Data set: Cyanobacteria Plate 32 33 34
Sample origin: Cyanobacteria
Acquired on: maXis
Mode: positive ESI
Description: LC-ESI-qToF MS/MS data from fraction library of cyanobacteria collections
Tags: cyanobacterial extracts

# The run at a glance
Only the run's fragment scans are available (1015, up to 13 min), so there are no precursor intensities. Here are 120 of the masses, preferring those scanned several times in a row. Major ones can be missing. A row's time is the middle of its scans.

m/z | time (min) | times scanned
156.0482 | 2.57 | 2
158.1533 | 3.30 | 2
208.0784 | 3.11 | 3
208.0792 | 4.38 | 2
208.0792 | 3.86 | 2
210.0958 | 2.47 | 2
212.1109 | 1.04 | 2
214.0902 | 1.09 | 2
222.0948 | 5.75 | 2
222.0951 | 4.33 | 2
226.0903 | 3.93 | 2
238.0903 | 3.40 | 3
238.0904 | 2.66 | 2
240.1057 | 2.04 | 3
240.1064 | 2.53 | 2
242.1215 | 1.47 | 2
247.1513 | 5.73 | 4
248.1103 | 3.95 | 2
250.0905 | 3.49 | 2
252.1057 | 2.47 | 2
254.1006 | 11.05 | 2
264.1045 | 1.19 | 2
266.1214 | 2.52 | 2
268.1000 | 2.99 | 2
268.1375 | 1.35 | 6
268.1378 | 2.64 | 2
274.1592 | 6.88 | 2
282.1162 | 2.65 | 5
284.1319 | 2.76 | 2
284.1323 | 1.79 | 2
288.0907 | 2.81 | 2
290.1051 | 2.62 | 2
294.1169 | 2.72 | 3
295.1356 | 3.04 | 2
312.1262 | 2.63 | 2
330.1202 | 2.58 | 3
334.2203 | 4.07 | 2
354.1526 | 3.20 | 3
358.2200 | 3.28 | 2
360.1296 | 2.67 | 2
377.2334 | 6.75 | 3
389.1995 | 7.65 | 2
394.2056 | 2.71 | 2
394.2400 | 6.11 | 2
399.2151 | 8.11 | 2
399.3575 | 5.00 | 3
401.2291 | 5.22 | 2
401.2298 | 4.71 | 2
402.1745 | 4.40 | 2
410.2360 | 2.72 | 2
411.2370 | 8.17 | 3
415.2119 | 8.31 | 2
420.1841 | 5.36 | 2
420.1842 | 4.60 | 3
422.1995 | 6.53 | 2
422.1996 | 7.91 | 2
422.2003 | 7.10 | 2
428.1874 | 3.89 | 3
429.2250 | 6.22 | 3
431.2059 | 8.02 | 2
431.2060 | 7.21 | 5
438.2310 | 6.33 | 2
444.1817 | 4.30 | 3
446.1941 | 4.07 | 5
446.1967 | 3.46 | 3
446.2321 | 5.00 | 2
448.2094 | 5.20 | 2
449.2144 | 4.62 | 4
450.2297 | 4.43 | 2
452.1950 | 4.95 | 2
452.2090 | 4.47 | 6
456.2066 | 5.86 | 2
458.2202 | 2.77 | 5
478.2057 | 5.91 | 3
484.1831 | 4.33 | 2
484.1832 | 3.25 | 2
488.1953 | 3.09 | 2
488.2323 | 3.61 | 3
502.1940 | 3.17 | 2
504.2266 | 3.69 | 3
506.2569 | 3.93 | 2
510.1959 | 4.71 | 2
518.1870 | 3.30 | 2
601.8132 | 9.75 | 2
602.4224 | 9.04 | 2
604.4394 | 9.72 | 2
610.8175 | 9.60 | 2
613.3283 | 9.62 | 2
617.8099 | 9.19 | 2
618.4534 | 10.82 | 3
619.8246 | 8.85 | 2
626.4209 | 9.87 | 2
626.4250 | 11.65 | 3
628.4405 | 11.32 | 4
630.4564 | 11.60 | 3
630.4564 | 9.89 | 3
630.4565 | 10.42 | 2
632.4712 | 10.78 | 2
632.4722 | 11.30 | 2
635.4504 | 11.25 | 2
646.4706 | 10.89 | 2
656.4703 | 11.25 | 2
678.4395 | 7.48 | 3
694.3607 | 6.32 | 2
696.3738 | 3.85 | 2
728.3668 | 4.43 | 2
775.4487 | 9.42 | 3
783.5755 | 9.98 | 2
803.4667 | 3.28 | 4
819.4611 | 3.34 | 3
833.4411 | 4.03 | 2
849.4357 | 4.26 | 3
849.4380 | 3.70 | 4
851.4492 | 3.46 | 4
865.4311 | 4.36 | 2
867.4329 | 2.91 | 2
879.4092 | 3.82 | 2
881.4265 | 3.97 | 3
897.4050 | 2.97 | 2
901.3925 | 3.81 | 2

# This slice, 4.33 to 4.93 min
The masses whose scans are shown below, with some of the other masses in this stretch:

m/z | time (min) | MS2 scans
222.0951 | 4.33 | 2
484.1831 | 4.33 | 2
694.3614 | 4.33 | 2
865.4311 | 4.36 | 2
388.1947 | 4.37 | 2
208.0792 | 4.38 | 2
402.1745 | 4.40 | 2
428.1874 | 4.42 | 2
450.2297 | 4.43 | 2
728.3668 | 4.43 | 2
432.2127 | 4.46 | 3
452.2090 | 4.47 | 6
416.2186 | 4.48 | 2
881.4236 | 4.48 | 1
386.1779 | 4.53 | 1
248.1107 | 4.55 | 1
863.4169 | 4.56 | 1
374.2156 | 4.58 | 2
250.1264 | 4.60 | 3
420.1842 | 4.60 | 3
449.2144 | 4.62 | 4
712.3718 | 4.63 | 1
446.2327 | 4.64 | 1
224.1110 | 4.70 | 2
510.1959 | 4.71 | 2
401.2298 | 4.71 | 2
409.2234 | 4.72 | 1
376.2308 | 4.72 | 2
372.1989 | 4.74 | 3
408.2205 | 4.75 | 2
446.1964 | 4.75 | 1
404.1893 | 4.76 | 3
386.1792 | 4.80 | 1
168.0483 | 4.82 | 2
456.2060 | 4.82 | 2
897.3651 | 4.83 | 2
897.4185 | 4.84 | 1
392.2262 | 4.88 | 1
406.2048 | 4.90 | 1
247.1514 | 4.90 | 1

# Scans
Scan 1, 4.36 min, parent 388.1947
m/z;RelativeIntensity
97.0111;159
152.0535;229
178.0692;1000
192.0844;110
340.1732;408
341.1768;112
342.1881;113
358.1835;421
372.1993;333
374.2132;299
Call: Ranked ion formulas (unconfirmed): C22H30NO3S+ 0.71. If right, neutral C22H29NO3S, [M+H]+. Assuming C22H30NO3S+: assigned ions: 358.1835 C21H28NO2S+, 342.1881 C21H28NOS+, 340.1732 C21H26NOS+, 97.0111 C5H5S+. Losses from the precursor: CH2O to 358.1835, CH2O2 to 342.1881.

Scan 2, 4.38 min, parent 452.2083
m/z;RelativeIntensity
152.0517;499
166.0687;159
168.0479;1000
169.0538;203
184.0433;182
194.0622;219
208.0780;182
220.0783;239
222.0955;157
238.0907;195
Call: Ranked ion formulas (unconfirmed): C21H35NNaO6S+ 0.09.

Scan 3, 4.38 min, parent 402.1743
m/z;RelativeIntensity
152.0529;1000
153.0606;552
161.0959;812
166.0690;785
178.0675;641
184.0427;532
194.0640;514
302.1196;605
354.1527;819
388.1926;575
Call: Ranked ion formulas (unconfirmed): C22H28NO4S+ 0.49.

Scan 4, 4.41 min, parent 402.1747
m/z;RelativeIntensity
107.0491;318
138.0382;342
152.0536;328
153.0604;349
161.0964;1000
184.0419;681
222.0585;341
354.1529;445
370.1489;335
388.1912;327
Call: Ranked ion formulas (unconfirmed): C22H28NO4S+ 0.21. Losses from the precursor: CH4O to 370.1489.

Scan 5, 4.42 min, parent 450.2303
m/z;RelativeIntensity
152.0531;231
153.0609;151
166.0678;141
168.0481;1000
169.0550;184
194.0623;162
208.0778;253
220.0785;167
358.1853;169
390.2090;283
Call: Ranked ion formulas (unconfirmed): C24H36NO5S+ 0.43. Losses from the precursor: C2H4O2 to 390.2090.

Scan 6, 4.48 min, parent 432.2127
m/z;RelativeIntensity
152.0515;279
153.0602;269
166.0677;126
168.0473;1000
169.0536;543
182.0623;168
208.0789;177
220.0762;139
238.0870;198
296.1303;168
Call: Not annotated.

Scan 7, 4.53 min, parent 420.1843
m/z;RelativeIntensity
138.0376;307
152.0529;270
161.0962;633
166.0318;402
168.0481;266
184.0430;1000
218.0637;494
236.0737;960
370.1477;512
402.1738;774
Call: Assigned product ions: 402.1738 C22H28NO4S+, 236.0737 C12H14NO2S+, 184.0430 C8H10NO2S+, 161.0962 C11H13O+. Tentative composition C22H30NO5S+. (p = 0.82)

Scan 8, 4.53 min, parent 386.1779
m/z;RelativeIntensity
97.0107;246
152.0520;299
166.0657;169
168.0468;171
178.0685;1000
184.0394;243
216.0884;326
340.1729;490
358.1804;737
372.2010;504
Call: Losses from the precursor: CH2O2 to 340.1729.

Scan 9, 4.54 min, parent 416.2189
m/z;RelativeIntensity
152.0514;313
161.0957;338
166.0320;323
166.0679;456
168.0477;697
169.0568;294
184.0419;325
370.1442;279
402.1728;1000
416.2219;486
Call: Not annotated.

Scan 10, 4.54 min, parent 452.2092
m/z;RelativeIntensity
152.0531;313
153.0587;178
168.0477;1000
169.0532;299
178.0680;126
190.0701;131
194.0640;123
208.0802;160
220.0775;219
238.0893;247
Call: Ranked ion formulas (unconfirmed): C23H34NO6S+ 0.14.

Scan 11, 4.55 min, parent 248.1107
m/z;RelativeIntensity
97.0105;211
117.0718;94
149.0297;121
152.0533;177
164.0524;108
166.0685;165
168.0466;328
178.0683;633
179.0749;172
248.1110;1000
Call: Assigned ions: 164.0524 C9H10NS+, 97.0105 C5H5S+. Tentative composition C14H18NOS+. (p = 0.84)

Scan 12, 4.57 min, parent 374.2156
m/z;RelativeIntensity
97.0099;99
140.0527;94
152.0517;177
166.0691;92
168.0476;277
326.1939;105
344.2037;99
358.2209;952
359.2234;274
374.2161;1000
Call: Ranked ion formulas (unconfirmed): C22H32NO2S+ 0.38. Losses from the precursor: CH2O to 344.2037.

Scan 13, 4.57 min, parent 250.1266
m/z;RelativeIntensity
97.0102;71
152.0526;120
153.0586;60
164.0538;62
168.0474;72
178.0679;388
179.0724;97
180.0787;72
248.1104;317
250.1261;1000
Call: Ranked ion formulas (unconfirmed): C14H20NOS+ 0.75. If right, neutral C14H19NOS, [M+H]+. Assuming C14H20NOS+: fragment formulas: 164.0538 C9H10NS+, 97.0102 C5H5S+.

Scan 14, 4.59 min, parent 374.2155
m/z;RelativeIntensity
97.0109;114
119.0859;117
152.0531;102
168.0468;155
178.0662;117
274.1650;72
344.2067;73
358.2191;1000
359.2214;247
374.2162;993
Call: Tentative composition C22H32NO2S+. This ion alone may not settle the call.

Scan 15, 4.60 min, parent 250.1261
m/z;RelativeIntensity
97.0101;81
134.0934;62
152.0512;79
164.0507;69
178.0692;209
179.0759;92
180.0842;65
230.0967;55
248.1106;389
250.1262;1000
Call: Ranked ion formulas (unconfirmed): C14H20NOS+ 0.45.

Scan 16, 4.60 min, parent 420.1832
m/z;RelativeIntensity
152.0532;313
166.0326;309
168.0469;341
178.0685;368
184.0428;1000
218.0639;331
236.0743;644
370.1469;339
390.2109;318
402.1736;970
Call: Assigned ions: 402.1736 C22H28NO4S+, 236.0743 C12H14NO2S+, 184.0428 C8H10NO2S+. Tentative composition C22H30NO5S+. (p = 0.82)

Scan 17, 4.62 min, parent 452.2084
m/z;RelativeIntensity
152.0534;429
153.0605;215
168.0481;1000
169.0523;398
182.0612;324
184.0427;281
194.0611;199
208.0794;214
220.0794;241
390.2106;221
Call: Ranked ion formulas (unconfirmed): C23H34NO6S+ 0.21.

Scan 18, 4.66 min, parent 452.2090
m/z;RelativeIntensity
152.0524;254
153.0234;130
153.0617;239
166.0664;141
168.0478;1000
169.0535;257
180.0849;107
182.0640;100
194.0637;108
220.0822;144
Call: Unknown.

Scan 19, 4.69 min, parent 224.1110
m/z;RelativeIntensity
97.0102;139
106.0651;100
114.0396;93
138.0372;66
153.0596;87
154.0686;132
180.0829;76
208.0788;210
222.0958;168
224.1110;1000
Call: Ranked ion formulas (unconfirmed): C12H18NOS+ 0.80. If right, neutral C12H17NOS, [M+H]+. Assuming C12H18NOS+: fragments: 106.0651 C7H8N+, 97.0102 C5H5S+.

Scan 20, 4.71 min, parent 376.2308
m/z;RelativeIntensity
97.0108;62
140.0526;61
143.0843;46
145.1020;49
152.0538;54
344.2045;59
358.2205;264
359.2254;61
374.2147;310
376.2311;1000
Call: Assigned ions: 358.2205 C22H32NOS+, 97.0108 C5H5S+. Tentative composition C22H34NO2S+. (p = 0.54)

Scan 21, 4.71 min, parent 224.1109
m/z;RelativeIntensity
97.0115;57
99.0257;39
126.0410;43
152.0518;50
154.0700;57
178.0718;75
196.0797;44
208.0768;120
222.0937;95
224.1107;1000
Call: Losses from the precursor: C2H4 to 196.0797.

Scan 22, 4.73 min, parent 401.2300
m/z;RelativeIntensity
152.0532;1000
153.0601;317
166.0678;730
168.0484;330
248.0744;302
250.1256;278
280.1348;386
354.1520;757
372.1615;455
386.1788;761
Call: Not annotated.

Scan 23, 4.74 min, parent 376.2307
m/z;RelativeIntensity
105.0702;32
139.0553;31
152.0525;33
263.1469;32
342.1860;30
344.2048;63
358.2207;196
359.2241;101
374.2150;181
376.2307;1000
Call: Losses from the precursor: H2O to 358.2207, CH4O to 344.2048. Low-mass fragments fit 105.0702 C8H9+.

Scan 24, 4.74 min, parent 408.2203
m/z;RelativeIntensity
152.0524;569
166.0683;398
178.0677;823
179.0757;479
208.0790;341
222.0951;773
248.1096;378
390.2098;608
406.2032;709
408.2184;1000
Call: Ranked ion formulas (unconfirmed): C22H34NO4S+ 0.86. If right, neutral C22H33NO4S, [M+H]+. Assuming C22H34NO4S+: assigned product ions: 390.2098 C22H32NO3S+, 248.1096 C14H18NOS+, 222.0951 C12H16NOS+. Losses from the precursor: H2O to 390.2098.

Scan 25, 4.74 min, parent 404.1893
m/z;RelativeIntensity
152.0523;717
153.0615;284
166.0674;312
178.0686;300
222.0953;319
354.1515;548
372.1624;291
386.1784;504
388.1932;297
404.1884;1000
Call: Fragments: 386.1784 C22H28NO3S+, 354.1515 C21H24NO2S+, 222.0953 C12H16NOS+. Tentative composition C22H30NO4S+. (p = 0.75)

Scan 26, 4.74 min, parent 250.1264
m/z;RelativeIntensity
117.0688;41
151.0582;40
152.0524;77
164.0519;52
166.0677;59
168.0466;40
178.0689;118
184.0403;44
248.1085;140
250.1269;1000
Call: No confident match or formula.

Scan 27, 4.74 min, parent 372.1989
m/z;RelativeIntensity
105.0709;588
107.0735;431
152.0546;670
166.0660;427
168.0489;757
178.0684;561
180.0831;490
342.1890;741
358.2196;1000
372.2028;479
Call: Losses from the precursor: CH2O to 342.1890. Low-mass fragments fit 105.0709 C8H9+.

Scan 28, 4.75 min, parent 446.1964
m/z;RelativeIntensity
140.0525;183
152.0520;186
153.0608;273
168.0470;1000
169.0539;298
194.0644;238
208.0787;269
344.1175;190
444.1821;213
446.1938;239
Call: Ranked ion formulas (unconfirmed): C19H32N3O7S+ 0.11.

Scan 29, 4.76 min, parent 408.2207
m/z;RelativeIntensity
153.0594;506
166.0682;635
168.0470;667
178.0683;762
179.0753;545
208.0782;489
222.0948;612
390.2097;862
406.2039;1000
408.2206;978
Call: Ranked ion formulas (unconfirmed): C22H34NO4S+ 0.76. If right, neutral C22H33NO4S, [M+H]+. Assuming C22H34NO4S+: assigned ions: 390.2097 C22H32NO3S+, 222.0948 C12H16NOS+. Losses from the precursor: H2O to 390.2097.

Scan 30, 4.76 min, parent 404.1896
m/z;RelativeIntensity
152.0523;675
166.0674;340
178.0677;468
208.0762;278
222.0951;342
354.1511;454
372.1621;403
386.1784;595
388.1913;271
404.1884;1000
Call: Peaks explained: 386.1784 C22H28NO3S+, 372.1621 C21H26NO3S+, 354.1511 C21H24NO2S+, 222.0951 C12H16NOS+. Tentative composition C22H30NO4S+. (p = 0.75)

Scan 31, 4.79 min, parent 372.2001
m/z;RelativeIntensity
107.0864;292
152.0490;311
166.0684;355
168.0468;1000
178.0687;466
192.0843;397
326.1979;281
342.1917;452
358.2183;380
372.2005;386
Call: Low-mass fragments fit 107.0864 C8H11+.

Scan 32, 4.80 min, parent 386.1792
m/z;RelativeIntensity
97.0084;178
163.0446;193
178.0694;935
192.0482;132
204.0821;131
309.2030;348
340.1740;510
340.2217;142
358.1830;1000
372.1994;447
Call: Tentative composition C22H28NO3S+. This ion alone may not settle the call. (p = 0.73)

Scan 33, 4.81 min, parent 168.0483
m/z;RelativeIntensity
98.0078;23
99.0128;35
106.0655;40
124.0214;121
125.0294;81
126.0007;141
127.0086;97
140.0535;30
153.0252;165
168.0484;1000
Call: Assigned ions: 126.0007 C5H4NOS+, 124.0214 C6H6NS+. Ion formula C8H10NOS+; adduct and structure open. (p = 1.00) Class: Azoles.

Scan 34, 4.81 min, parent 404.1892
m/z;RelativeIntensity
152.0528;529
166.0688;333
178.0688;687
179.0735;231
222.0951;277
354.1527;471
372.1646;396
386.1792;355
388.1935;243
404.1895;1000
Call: Assigned product ions: 386.1792 C22H28NO3S+, 372.1646 C21H26NO3S+, 354.1527 C21H24NO2S+, 222.0951 C12H16NOS+. Tentative composition C22H30NO4S+. (p = 0.75)

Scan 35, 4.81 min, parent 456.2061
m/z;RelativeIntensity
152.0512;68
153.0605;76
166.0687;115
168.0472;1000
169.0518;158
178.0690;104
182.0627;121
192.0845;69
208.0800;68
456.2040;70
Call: Ranked ion formulas (unconfirmed): C22H34NO7S+ 0.45.

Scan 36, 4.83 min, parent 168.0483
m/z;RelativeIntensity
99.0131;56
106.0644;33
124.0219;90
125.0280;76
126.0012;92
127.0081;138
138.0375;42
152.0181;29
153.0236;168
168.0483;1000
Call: C8H10NOS+; most likely C8H9NOS as [M+H]+. No structure assigned. (p = 0.76). Class: Azoles.
Ranked candidates for C8H9NOS [M+H]+: 18% 2-(2-methylcyclopropyl)-1,3-thiazole-5-carbaldehyde, CC1CC1c1ncc(C=O)s1 | 4% 2-(2-methylcyclopropyl)-1,3-thiazole-4-carbaldehyde, CC1CC1c1nc(C=O)cs1 | 3% 2-(cyclopropylmethyl)-1,3-thiazole-5-carbaldehyde, O=Cc1cnc(CC2CC2)s1 | 75% not listed

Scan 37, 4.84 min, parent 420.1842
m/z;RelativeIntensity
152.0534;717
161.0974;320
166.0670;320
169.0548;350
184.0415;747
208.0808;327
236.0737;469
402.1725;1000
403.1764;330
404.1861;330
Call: Assigned product ions: 402.1725 C22H28NO4S+, 184.0415 C8H10NO2S+. Tentative composition C22H30NO5S+. (p = 0.82)

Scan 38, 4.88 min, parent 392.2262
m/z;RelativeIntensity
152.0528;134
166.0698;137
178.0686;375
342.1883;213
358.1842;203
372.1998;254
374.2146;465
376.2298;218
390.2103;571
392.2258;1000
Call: Assigned ions: 374.2146 C22H32NO2S+, 358.1842 C21H28NO2S+, 342.1883 C21H28NOS+. Tentative composition C22H34NO3S+. (p = 0.77)

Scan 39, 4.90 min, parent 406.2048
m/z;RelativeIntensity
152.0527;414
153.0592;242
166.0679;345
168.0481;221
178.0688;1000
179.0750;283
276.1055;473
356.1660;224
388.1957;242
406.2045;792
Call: Ranked ion formulas (unconfirmed): C22H32NO4S+ 0.81. If right, neutral C22H31NO4S, [M+H]+. Assuming C22H32NO4S+: peaks explained: 388.1957 C22H30NO3S+, 356.1660 C21H26NO2S+, 276.1055 C15H18NO2S+.

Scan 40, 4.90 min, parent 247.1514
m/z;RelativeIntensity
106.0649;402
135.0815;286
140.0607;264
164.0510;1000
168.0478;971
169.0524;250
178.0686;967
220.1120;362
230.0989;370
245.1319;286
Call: Low-mass fragments fit 106.0649 C7H8N+.

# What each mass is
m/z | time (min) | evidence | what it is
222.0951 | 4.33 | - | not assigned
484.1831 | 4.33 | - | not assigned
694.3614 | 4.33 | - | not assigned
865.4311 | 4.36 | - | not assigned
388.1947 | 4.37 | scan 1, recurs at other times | not assigned (perhaps background, or a peak's tail)
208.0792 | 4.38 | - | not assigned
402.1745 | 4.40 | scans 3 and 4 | not assigned
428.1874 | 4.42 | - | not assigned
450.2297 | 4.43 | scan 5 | not assigned
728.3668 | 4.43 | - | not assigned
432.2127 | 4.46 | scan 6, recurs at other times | not assigned (perhaps background, or a peak's tail)
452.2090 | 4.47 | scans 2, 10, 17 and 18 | not assigned
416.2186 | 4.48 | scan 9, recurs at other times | not assigned (perhaps background, or a peak's tail)
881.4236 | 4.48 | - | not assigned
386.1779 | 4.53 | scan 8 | not assigned
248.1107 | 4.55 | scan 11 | tentatively C14H18NOS+
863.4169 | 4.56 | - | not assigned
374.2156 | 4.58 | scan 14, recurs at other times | tentatively C22H32NO2S+ (perhaps background, or a peak's tail)
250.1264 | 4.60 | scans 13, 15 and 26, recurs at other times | not assigned (perhaps background, or a peak's tail)
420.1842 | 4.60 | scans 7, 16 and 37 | tentatively C22H30NO5S+
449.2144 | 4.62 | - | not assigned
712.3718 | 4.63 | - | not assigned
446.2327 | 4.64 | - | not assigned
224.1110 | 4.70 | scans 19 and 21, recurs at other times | not assigned (perhaps background, or a peak's tail)
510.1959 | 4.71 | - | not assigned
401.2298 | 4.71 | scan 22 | not assigned
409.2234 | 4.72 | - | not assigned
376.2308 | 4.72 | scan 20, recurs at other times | tentatively C22H34NO2S+ (perhaps background, or a peak's tail)
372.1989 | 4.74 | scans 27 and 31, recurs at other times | not assigned (perhaps background, or a peak's tail)
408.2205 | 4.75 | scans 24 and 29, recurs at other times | not assigned (perhaps background, or a peak's tail)
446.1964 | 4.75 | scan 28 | not assigned
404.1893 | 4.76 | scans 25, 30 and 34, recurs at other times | tentatively C22H30NO4S+ (perhaps background, or a peak's tail)
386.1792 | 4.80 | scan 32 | tentatively C22H28NO3S+
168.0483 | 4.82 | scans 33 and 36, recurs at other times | probably C8H9NOS [M+H]+ (perhaps background, or a peak's tail)
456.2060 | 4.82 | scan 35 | not assigned
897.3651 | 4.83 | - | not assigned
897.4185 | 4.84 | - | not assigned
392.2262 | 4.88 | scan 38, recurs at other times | tentatively C22H34NO3S+ (perhaps background, or a peak's tail)
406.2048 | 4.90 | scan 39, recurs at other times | not assigned (perhaps background, or a peak's tail)
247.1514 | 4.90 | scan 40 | not assigned